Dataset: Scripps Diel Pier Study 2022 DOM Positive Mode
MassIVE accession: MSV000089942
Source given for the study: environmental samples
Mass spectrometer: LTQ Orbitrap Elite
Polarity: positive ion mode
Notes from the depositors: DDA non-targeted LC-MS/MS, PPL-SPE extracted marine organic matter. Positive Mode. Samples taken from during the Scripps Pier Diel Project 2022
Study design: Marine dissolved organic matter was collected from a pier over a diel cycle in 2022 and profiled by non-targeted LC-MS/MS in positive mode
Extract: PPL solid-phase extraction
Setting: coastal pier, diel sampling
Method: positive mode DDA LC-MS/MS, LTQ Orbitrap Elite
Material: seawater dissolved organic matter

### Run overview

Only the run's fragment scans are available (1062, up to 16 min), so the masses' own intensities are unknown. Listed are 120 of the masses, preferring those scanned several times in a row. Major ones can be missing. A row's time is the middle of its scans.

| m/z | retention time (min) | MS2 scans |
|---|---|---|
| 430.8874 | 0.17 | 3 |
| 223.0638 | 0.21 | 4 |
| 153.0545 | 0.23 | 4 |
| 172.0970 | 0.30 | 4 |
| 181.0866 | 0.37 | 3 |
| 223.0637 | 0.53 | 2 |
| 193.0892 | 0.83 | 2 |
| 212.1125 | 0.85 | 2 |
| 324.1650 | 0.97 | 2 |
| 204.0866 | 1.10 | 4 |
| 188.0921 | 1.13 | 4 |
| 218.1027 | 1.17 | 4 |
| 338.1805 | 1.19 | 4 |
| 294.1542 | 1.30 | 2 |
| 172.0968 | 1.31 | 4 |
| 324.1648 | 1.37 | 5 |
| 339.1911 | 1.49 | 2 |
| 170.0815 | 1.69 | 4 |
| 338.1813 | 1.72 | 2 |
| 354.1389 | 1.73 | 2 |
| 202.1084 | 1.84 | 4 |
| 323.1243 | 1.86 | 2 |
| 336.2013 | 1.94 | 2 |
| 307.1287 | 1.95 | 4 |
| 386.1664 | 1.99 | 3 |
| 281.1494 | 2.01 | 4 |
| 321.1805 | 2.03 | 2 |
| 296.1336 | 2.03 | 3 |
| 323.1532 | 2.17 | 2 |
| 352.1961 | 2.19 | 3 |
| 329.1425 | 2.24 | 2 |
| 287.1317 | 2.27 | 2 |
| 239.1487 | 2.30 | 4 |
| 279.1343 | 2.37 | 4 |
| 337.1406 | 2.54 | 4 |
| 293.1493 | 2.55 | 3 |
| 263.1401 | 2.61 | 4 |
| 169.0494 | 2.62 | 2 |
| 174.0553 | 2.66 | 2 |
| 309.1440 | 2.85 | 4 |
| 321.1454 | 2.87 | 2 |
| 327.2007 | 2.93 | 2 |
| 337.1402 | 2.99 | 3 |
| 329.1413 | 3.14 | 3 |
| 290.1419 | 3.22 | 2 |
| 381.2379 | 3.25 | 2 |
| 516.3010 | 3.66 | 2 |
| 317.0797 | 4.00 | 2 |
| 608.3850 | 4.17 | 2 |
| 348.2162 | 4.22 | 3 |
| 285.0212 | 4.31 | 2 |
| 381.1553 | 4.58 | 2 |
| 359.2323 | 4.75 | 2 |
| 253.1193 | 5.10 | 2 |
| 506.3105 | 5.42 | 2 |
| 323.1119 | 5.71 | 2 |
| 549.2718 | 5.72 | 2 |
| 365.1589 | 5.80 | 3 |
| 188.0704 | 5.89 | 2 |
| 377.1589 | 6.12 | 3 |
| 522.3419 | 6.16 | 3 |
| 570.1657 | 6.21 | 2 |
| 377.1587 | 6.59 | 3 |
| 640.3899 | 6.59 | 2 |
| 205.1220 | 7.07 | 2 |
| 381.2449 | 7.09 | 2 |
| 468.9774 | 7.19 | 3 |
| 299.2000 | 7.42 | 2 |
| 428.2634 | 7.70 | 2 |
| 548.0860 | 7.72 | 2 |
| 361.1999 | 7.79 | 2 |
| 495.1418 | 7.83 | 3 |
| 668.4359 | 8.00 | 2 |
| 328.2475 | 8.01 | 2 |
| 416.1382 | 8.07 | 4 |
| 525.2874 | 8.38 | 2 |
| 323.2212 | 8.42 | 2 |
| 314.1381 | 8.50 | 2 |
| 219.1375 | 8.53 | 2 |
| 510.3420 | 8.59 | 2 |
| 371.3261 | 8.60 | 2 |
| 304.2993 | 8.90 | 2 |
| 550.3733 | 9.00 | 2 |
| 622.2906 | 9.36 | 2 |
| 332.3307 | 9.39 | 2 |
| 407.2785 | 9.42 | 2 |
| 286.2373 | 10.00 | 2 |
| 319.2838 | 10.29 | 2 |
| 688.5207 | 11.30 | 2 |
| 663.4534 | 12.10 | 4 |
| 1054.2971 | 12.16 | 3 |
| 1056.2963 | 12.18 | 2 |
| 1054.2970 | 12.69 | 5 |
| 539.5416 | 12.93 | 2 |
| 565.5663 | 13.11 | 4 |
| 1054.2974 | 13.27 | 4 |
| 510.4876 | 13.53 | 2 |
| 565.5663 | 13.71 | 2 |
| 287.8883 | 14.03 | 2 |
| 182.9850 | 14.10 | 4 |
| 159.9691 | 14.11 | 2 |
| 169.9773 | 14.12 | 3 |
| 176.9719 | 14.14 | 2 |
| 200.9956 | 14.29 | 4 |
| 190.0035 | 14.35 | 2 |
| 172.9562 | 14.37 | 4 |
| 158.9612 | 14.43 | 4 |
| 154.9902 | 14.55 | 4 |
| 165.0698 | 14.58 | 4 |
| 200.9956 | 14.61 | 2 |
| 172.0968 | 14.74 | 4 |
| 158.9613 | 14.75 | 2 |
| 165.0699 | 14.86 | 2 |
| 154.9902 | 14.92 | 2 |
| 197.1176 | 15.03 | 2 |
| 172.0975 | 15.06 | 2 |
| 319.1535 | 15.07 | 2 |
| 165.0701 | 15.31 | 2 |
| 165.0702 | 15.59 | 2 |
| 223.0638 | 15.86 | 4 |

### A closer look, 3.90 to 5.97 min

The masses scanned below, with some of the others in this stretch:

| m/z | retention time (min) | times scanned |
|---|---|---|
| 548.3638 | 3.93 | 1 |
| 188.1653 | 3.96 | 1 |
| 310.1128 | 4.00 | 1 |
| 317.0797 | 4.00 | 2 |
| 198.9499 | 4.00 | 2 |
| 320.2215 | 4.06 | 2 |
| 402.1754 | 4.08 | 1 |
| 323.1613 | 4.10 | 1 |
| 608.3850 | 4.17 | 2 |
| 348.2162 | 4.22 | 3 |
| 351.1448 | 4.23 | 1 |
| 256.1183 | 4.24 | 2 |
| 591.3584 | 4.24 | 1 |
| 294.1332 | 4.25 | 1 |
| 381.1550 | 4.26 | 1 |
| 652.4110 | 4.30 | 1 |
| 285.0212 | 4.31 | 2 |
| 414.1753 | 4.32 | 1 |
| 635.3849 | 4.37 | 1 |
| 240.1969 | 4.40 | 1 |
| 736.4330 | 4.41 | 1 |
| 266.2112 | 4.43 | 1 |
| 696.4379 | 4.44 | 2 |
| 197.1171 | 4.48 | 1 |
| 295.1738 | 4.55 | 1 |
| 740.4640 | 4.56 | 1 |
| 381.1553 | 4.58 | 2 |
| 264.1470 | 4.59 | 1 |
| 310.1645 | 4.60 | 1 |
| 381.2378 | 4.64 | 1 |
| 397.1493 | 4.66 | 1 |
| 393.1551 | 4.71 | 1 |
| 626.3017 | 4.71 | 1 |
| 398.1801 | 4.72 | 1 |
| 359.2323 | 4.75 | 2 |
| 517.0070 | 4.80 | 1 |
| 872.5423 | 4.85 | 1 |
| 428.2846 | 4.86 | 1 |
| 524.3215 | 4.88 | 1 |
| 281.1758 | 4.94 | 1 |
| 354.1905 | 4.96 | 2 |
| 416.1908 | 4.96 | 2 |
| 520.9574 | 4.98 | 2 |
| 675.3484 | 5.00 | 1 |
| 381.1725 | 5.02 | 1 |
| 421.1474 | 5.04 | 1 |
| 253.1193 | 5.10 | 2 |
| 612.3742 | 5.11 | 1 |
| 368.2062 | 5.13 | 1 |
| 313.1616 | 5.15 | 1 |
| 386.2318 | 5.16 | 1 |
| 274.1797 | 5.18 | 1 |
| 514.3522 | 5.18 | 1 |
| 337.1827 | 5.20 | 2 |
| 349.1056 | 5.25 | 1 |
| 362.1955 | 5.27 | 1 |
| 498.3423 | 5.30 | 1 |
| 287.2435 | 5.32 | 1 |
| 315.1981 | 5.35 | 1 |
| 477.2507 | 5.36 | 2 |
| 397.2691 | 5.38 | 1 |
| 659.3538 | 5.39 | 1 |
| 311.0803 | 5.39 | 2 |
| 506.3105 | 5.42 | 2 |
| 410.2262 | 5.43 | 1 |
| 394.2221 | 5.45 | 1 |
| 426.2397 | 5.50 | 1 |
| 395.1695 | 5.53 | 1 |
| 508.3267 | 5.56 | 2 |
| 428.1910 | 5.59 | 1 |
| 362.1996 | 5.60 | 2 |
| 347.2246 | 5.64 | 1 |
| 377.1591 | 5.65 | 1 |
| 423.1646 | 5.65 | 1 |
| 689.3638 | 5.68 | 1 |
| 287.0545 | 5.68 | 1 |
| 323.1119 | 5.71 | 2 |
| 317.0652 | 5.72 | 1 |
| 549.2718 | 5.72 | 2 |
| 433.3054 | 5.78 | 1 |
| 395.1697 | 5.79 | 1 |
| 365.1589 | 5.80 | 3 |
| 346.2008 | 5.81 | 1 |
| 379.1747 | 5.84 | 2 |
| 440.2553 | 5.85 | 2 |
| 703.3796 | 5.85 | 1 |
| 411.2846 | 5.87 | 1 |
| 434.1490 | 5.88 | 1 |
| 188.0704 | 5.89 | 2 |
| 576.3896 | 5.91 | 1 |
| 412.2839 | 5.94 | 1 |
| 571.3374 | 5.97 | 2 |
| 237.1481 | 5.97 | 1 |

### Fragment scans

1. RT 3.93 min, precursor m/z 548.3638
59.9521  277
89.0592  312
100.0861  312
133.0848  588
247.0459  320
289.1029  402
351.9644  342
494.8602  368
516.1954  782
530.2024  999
The ion is C24H54NO12+. This scan alone may not settle the call.

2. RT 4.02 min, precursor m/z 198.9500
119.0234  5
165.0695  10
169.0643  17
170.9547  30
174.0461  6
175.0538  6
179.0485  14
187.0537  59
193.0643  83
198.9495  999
Tentative composition C6H4BrN2O+. Another ion of the same compound would help confirm this.

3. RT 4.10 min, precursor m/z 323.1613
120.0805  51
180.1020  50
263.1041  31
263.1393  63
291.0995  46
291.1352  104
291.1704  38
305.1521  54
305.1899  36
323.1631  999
Neutral losses: CH4O to 291.1352, C2H4O2 to 263.1393. By mass alone: 120.0805 C8H10N+. Commonly read as 120.0805 (phenylalanine immonium), though other structures fit. No formula scored well. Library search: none.

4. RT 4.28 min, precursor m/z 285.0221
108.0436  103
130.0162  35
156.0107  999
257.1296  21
No formula scored well. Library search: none.

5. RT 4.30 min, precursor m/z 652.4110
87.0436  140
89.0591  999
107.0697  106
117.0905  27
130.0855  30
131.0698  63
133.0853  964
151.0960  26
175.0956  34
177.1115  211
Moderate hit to HO-PEG14-OH, OCCOCCOCCOCCOCCOCCOCCOCCOCCOCCOCCOCCOCCOCCO; C28H58O15 as [M+NH4]+. The formula is firmer than the structure.
Fragment ions:
  87.0436: C4H7O2+
  89.0591: C4H9O2+
  117.0905: C6H13O2+
  131.0698: C6H11O3+
  133.0853: C6H13O3+
  175.0956: C8H15O4+
  177.1115: C8H17O4+

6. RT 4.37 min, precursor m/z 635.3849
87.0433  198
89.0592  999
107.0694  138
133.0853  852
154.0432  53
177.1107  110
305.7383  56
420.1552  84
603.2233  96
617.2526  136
Elutes with scan 5, and together they fit one molecule, C28H58O15, as [M+NH4]+ there and [M+H]+ here. So this ion is probably C28H59O15+.
Fragment ions:
  87.0433: C4H7O2+
  89.0592: C4H9O2+
  107.0694: C4H11O3+
  133.0853: C6H13O3+
  177.1107: C8H17O4+

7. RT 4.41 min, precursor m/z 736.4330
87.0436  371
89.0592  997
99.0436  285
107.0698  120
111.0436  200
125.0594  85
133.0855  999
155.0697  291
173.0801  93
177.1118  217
Ion C32H66NO17+, likely [M+NH4]+ of C32H62O17; structure open.
Candidates for C32H62O17 [M+NH4]+, with the chance of each:
  OCCOCCOCCOCCOCCOCCOCCOC1COC2C(OCCOCCOCCOCCOCCOCCO)COC12 (in silico) 0.12
  none of these 0.88
Fragment ions:
  87.0436: C4H7O2+
  89.0592: C4H9O2+
  99.0436: C5H7O2+
  107.0698: C4H11O3+
  111.0436: C6H7O2+
  125.0594: C7H9O2+
  133.0855: C6H13O3+
  155.0697: C8H11O3+
  173.0801: C8H13O4+
  177.1118: C8H17O4+

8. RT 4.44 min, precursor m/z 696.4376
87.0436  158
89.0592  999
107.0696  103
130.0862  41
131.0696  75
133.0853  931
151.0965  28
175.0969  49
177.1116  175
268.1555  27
[M+NH4]+ of C30H62O16, probably HO-PEG15-OH, OCCOCCOCCOCCOCCOCCOCCOCCOCCOCCOCCOCCOCCOCCOCCO. Class: Organooxygen compounds.
Candidates for C30H62O16 [M+NH4]+, with the chance of each:
  HO-PEG15-OH, OCCOCCOCCOCCOCCOCCOCCOCCOCCOCCOCCOCCOCCOCCOCCO 0.88
  none of these 0.12
Fragment ions:
  87.0436: C4H7O2+
  89.0592: C4H9O2+ (piece *CCOCCO)
  107.0696: C4H11O3+ (piece *OCCOCCO)
  131.0696: C6H11O3+
  133.0853: C6H13O3+ (piece *CCOCCOCCO)
  177.1116: C8H17O4+ (piece *CCOCCOCCOCCO)

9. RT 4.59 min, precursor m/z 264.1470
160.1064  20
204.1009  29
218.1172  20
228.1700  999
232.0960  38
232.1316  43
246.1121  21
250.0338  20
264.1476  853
Neutral losses: HCl to 228.1700. Candidate ion formulas, none certain: C11H23ClN3O2+ 0.08. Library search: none.

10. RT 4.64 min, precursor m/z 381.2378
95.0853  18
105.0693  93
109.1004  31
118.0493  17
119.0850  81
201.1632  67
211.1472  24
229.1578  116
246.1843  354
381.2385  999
Ion C20H33N2O5+; neutral C20H32N2O5, RDBE 6; structure open.
Fragment ions:
  95.0853: C7H11+
  105.0693: C8H9+
  109.1004: C8H13+
  118.0493: C4H8NO3+
  119.0850: C9H11+
  201.1632: C15H21+
  229.1578: C16H21O+
  246.1843: C16H24NO+
  381.2385: precursor

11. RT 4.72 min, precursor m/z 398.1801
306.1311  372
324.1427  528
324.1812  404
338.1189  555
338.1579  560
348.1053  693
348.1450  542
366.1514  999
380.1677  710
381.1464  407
The ion is C19H28NO8+. This scan alone may not settle the call.

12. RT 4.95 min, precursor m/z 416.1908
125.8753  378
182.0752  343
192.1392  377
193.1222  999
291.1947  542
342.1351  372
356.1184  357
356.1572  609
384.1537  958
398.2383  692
Tentative composition C19H30NO9+. Another ion of the same compound would help confirm this.

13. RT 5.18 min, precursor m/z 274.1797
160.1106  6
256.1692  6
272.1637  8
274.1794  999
The ion is C17H24NO2+.
Fragment ions:
  160.1106: C11H14N+
  256.1692: C17H22NO+ (H2O lost)
  274.1794: precursor

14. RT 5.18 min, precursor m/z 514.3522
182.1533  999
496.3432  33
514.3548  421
Tentative composition C31H48NO5+. This scan alone may not settle the call.
Fragment ions:
  182.1533: C11H20NO+
  514.3548: precursor

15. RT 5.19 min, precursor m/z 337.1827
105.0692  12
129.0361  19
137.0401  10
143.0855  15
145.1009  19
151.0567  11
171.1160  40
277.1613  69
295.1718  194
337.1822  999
Tentative composition C19H29O3S+.
Fragment ions:
  105.0692: C8H9+
  129.0361: C6H9OS+
  143.0855: C11H11+
  145.1009: C11H13+
  151.0567: C9H11S+
  171.1160: C13H15+
  277.1613: C17H25OS+ (C2H4O2 lost)
  295.1718: C17H27O2S+ (C2H2O lost)
  337.1822: precursor

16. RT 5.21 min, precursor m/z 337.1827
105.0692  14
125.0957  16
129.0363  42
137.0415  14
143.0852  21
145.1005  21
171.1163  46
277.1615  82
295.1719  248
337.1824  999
Tentative composition C19H29O3S+.
Fragment ions:
  105.0692: C8H9+
  125.0957: C8H13O+
  129.0363: C6H9OS+
  137.0415: C8H9S+
  143.0852: C11H11+
  145.1005: C11H13+
  171.1163: C13H15+
  277.1615: C17H25OS+ (C2H4O2 lost)
  295.1719: C17H27O2S+ (C2H2O lost)
  337.1824: precursor

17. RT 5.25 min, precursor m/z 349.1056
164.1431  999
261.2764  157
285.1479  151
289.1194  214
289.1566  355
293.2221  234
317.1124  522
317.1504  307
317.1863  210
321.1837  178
By mass alone: 164.1431 C11H18N+. No formula scored well. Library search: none.

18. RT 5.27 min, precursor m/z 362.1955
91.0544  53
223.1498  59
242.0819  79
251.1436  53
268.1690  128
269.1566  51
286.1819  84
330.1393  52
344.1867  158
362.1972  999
Tentative composition C20H28NO5+. This scan alone may not settle the call.

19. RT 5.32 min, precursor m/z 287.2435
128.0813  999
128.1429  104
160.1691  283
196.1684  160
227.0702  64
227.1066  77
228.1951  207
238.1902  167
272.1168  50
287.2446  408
Ion C14H31N4O2+, likely [M+H]+ of C14H30N4O2; structure open.
Fragment ions:
  128.0813: C5H10N3O+
  128.1429: C8H18N+
  160.1691: C9H22NO+
  196.1684: C12H22NO+ (C2H9N3O lost)
  228.1951: C13H26NO2+ (CH5N3 lost)
  238.1902: C13H24N3O+
  287.2446: precursor

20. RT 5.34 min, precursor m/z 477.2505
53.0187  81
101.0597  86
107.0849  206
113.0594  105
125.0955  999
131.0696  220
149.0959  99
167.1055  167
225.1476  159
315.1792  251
By mass alone: 149.0959 C10H13O+, 131.0696 C6H11O3+, 125.0955 C8H13O+, 113.0594 C6H9O2+, 107.0849 C8H11+, 101.0597 C5H9O2+. No formula scored well. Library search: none.

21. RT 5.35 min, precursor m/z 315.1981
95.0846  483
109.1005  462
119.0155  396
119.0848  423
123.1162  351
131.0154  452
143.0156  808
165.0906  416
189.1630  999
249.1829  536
By mass alone: 123.1162 C9H15+, 109.1005 C8H13+. No formula scored well. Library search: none.

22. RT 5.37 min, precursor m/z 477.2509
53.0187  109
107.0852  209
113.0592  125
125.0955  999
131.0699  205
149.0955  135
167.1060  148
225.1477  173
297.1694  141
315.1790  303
By mass alone: 167.1060 C10H15O2+, 149.0955 C10H13O+, 131.0699 C6H11O3+, 125.0955 C8H13O+, 113.0592 C6H9O2+, 107.0852 C8H11+. No formula scored well. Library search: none.

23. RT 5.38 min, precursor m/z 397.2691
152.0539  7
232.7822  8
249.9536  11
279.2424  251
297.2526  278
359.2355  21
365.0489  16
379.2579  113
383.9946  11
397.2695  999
Tentative composition C21H37N2O5+.
Fragment ions:
  279.2424: C17H31N2O+
  297.2526: C17H33N2O2+
  379.2579: C21H35N2O4+ (H2O lost)
  397.2695: precursor

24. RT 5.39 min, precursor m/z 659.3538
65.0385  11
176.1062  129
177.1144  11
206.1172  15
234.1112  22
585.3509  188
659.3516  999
Neutral losses: C2H2O3 to 585.3509. By mass alone: 65.0385 C5H5+. Candidate ion formulas, none certain: C35H51N2O10+ 0.14. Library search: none.

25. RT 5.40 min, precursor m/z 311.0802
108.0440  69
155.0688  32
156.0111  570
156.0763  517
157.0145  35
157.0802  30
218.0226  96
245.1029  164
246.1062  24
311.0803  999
[M+H]+, C12H14N4O4S, COc1cc(NS(=O)(=O)c2ccc(N)cc2)nc(OC)n1, Sulfadimethoxine [level 2]. Compound class: Benzenoids / Benzene and substituted derivatives.
Fragment ions:
  108.0440: C6H6NO+
  156.0111: C6H6NO2S+ (piece *S(=O)(=O)c1ccc(N)cc1)
  156.0763: C6H10N3O2+ (piece *Nc1cc(OC)nc(OC)n1)
  218.0226: C6H8N3O4S+ (piece *S(=O)(=O)Nc1cc(OC)nc(OC)n1)
  245.1029: C12H13N4O2+ (H2O2S lost)
  311.0803: precursor

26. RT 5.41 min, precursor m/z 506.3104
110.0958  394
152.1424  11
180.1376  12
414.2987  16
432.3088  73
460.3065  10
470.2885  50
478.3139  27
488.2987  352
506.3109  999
Tentative composition C28H44NO7+.
Fragment ions:
  110.0958: C7H12N+
  414.2987: C26H40NO3+ (C2H4O4 lost)
  432.3088: C26H42NO4+ (C2H2O3 lost)
  470.2885: C28H40NO5+ (2 H2O lost)
  478.3139: C27H44NO6+ (CO lost)
  488.2987: C28H42NO6+ (H2O lost)
  506.3109: precursor

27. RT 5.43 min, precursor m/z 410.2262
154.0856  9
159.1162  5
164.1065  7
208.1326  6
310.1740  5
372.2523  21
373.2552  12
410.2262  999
By mass alone: 164.1065 C10H14NO+, 159.1162 C12H15+, 154.0856 C8H12NO2+. No formula scored well. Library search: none.

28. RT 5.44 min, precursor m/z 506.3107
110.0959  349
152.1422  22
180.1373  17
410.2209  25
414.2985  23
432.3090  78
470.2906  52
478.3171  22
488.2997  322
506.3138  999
Neutral losses: H2O to 488.2997, C2H2O3 to 432.3090. Candidate ion formulas, none certain: C28H44NO7+ 0.93. The first would be C28H43NO7 as [M+H]+. Under C28H44NO7+: fragments: 488.2997 C28H42NO6+, 432.3090 C26H42NO4+, 414.2985 C26H40NO3+, 180.1373 C11H18NO+, 152.1422 C10H18N+, 110.0959 C7H12N+. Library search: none.

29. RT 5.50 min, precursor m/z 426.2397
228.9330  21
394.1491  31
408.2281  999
[M+H]+ of C23H36ClNO4; best candidate, uncertain: CC(=CCC1CCCC2(CCCC2C(C)C=CC(O)C=C(Cl)CCO)N1)C(=O)O. This scan alone may not settle the call.
Candidates for C23H36ClNO4 [M+H]+, with the chance of each:
  CC(=CCC1CCCC2(CCCC2C(C)C=CC(O)C=C(Cl)CCO)N1)C(=O)O 0.65
  none of these 0.35
Fragment ions:
  408.2281: C23H35ClNO3+ (H2O lost)

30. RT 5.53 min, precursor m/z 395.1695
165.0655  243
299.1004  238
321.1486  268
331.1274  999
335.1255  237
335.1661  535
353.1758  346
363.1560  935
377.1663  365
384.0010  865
Tentative composition C20H27O8+. This spectrum alone may not be enough to confirm it.

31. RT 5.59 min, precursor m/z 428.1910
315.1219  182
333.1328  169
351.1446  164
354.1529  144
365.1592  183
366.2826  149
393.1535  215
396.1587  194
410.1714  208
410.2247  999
Ion C20H30NO9+, likely [M+NH4]+ of C20H26O9; structure open.

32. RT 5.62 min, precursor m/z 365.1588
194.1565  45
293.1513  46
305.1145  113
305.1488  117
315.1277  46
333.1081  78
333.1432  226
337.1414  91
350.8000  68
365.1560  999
Tentative composition C19H25O7+. This scan alone may not settle the call.

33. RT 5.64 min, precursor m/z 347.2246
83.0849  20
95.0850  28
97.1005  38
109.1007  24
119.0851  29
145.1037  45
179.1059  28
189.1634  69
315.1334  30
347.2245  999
Candidate ion formulas, none certain: C18H35O4S+ 0.88. The first would be C18H34O4S as [M+H]+. Under C18H35O4S+: peaks explained: 189.1634 C14H21+, 179.1059 C11H15O2+, 145.1037 C8H17S+, 119.0851 C9H11+, 109.1007 C8H13+, 97.1005 C7H13+, 95.0850 C7H11+, 83.0849 C6H11+. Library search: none.

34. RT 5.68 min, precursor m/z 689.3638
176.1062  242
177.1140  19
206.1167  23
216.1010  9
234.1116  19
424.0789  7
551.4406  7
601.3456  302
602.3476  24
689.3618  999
Candidate ion formulas, none certain: C36H53N2O11+ 0.28. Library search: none.

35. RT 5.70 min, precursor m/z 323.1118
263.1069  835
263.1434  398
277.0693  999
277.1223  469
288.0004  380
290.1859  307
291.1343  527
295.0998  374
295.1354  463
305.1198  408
Neutral losses: C2H6O to 277.0693. No formula scored well. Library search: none.

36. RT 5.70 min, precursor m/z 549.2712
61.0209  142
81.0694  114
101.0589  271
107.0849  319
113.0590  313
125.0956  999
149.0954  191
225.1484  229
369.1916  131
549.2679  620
By mass alone: 149.0954 C10H13O+, 125.0956 C8H13O+, 113.0590 C6H9O2+, 107.0849 C8H11+, 101.0589 C5H9O2+, 81.0694 C6H9+. No formula scored well. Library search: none.

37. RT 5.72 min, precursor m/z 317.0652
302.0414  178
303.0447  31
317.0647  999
The ion is C16H13O7+. Class: Flavonoids.
Fragment ions:
  302.0414: C15H10O7+•
  317.0647: precursor

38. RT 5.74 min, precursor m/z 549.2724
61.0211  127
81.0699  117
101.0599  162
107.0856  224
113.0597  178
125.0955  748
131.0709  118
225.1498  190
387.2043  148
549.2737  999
By mass alone: 125.0955 C8H13O+, 113.0597 C6H9O2+, 81.0699 C6H9+. No formula scored well. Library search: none.

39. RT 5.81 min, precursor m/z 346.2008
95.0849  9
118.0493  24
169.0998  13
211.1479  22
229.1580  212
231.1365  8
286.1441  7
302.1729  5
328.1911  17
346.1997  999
The ion is C20H28NO4+.
Fragment ions:
  95.0849: C7H11+
  118.0493: C4H8NO3+
  169.0998: C13H13+
  211.1479: C16H19+
  229.1580: C16H21O+
  346.1997: precursor

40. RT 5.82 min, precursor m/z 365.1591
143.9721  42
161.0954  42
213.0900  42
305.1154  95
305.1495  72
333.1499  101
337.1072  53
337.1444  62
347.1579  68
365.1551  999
No formula scored well. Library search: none.

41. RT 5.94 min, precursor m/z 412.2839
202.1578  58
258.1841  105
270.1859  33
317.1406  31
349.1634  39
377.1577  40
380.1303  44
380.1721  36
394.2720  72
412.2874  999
Neutral losses: H2O to 394.2720. Candidate ion formulas, none certain: C26H38NO3+ 0.49. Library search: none.

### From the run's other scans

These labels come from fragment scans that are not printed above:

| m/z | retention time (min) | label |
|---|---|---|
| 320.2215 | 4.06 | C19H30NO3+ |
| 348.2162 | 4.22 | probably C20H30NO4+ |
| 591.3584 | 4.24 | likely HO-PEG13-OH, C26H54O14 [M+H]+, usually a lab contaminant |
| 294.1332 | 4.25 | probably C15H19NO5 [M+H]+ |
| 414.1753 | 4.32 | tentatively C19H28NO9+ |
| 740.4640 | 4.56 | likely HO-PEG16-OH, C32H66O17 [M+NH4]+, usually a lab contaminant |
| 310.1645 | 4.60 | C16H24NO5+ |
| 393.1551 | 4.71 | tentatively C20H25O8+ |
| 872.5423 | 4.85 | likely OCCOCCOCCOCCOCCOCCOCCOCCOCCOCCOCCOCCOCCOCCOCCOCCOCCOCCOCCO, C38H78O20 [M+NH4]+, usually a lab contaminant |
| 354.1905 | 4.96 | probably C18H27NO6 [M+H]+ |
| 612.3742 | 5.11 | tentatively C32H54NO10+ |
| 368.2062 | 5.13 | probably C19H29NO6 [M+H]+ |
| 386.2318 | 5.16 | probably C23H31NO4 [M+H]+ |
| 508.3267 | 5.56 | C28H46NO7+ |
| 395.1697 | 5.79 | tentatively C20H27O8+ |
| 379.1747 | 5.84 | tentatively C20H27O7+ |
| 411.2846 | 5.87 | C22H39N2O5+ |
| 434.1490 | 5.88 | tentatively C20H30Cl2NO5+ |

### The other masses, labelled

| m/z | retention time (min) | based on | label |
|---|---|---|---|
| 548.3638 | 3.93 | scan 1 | probably C24H54NO12+ |
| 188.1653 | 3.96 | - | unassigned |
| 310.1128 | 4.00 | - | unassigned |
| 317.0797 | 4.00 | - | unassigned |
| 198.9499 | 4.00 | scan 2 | tentatively C6H4BrN2O+ |
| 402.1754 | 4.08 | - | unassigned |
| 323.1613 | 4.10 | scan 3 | unassigned |
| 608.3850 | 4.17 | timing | probably [M+NH4]+ of the molecule that gives 591.3584 (likely HO-PEG13-OH), usually a lab contaminant |
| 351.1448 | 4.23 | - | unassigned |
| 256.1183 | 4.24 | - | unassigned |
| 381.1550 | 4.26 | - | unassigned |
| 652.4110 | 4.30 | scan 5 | tentatively HO-PEG14-OH or an isomer, C28H58O15 [M+NH4]+, usually a lab contaminant |
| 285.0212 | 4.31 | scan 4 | unassigned |
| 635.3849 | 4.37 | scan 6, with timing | probably [M+H]+ of the molecule that gives 652.4110 (tentatively HO-PEG14-OH or an isomer), usually a lab contaminant |
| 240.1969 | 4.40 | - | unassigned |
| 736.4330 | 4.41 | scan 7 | probably C32H62O17 [M+NH4]+ |
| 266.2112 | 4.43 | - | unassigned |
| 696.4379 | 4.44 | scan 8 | likely HO-PEG15-OH, C30H62O16 [M+NH4]+, usually a lab contaminant |
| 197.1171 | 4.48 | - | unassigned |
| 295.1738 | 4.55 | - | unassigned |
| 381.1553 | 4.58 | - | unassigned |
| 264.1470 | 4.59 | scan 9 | unassigned |
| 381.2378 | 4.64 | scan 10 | C20H33N2O5+ |
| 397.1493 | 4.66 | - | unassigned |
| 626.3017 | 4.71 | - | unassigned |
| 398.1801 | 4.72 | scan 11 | probably C19H28NO8+ |
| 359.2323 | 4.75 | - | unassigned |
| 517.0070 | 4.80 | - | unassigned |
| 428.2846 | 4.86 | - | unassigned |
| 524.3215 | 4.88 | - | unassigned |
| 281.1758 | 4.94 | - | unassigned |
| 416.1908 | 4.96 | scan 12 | tentatively C19H30NO9+ |
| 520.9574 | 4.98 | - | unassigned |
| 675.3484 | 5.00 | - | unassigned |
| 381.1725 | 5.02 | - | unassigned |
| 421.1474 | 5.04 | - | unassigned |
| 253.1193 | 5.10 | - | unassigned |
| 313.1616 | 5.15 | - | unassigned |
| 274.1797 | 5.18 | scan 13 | C17H24NO2+ |
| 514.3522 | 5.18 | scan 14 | tentatively C31H48NO5+ |
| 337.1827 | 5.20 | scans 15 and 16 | tentatively C19H29O3S+ |
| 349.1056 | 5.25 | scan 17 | unassigned |
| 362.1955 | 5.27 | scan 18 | tentatively C20H28NO5+ |
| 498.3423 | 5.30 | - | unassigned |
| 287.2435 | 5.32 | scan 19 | probably C14H30N4O2 [M+H]+ |
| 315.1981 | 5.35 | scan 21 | unassigned |
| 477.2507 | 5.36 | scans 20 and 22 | unassigned |
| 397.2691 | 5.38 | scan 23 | tentatively C21H37N2O5+ |
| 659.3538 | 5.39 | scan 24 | unassigned |
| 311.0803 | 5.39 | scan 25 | putatively Sulfadimethoxine, C12H14N4O4S [M+H]+, often an added standard |
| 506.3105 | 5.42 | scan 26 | tentatively C28H44NO7+ |
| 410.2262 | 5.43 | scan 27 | unassigned |
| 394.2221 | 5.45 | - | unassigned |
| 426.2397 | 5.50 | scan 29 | tentatively CC(=CCC1CCCC2(CCCC2C(C)C=CC(O)C=C(Cl)CCO)N1)C(=O)O, C23H36ClNO4 [M+H]+ |
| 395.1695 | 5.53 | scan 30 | tentatively C20H27O8+ |
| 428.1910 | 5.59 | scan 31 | probably C20H26O9 [M+NH4]+ |
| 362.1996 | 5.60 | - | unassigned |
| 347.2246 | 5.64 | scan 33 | unassigned |
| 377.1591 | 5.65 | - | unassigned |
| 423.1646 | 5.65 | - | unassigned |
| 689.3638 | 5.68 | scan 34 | unassigned |
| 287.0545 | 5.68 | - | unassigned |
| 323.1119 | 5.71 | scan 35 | unassigned |
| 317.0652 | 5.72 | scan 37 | C16H13O7+ |
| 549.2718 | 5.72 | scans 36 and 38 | unassigned |
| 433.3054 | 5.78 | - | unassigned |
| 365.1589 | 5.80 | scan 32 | tentatively C19H25O7+ |
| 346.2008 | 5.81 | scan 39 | C20H28NO4+ |
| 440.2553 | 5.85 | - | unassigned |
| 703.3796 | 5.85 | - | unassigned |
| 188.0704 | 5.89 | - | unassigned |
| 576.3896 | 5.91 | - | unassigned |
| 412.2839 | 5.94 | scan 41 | unassigned |
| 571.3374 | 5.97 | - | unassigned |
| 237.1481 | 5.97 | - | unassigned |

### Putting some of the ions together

- At 4.24 min, 2 masses probably come from one molecule, likely HO-PEG13-OH (C26H54O14), usually a lab contaminant: 591.3584 [M+H]+ and 608.3850 [M+NH4]+.
- At 4.30 min, 2 masses probably come from one molecule, tentatively HO-PEG14-OH or an isomer (C28H58O15), usually a lab contaminant: 652.4110 [M+NH4]+ and 635.3849 [M+H]+.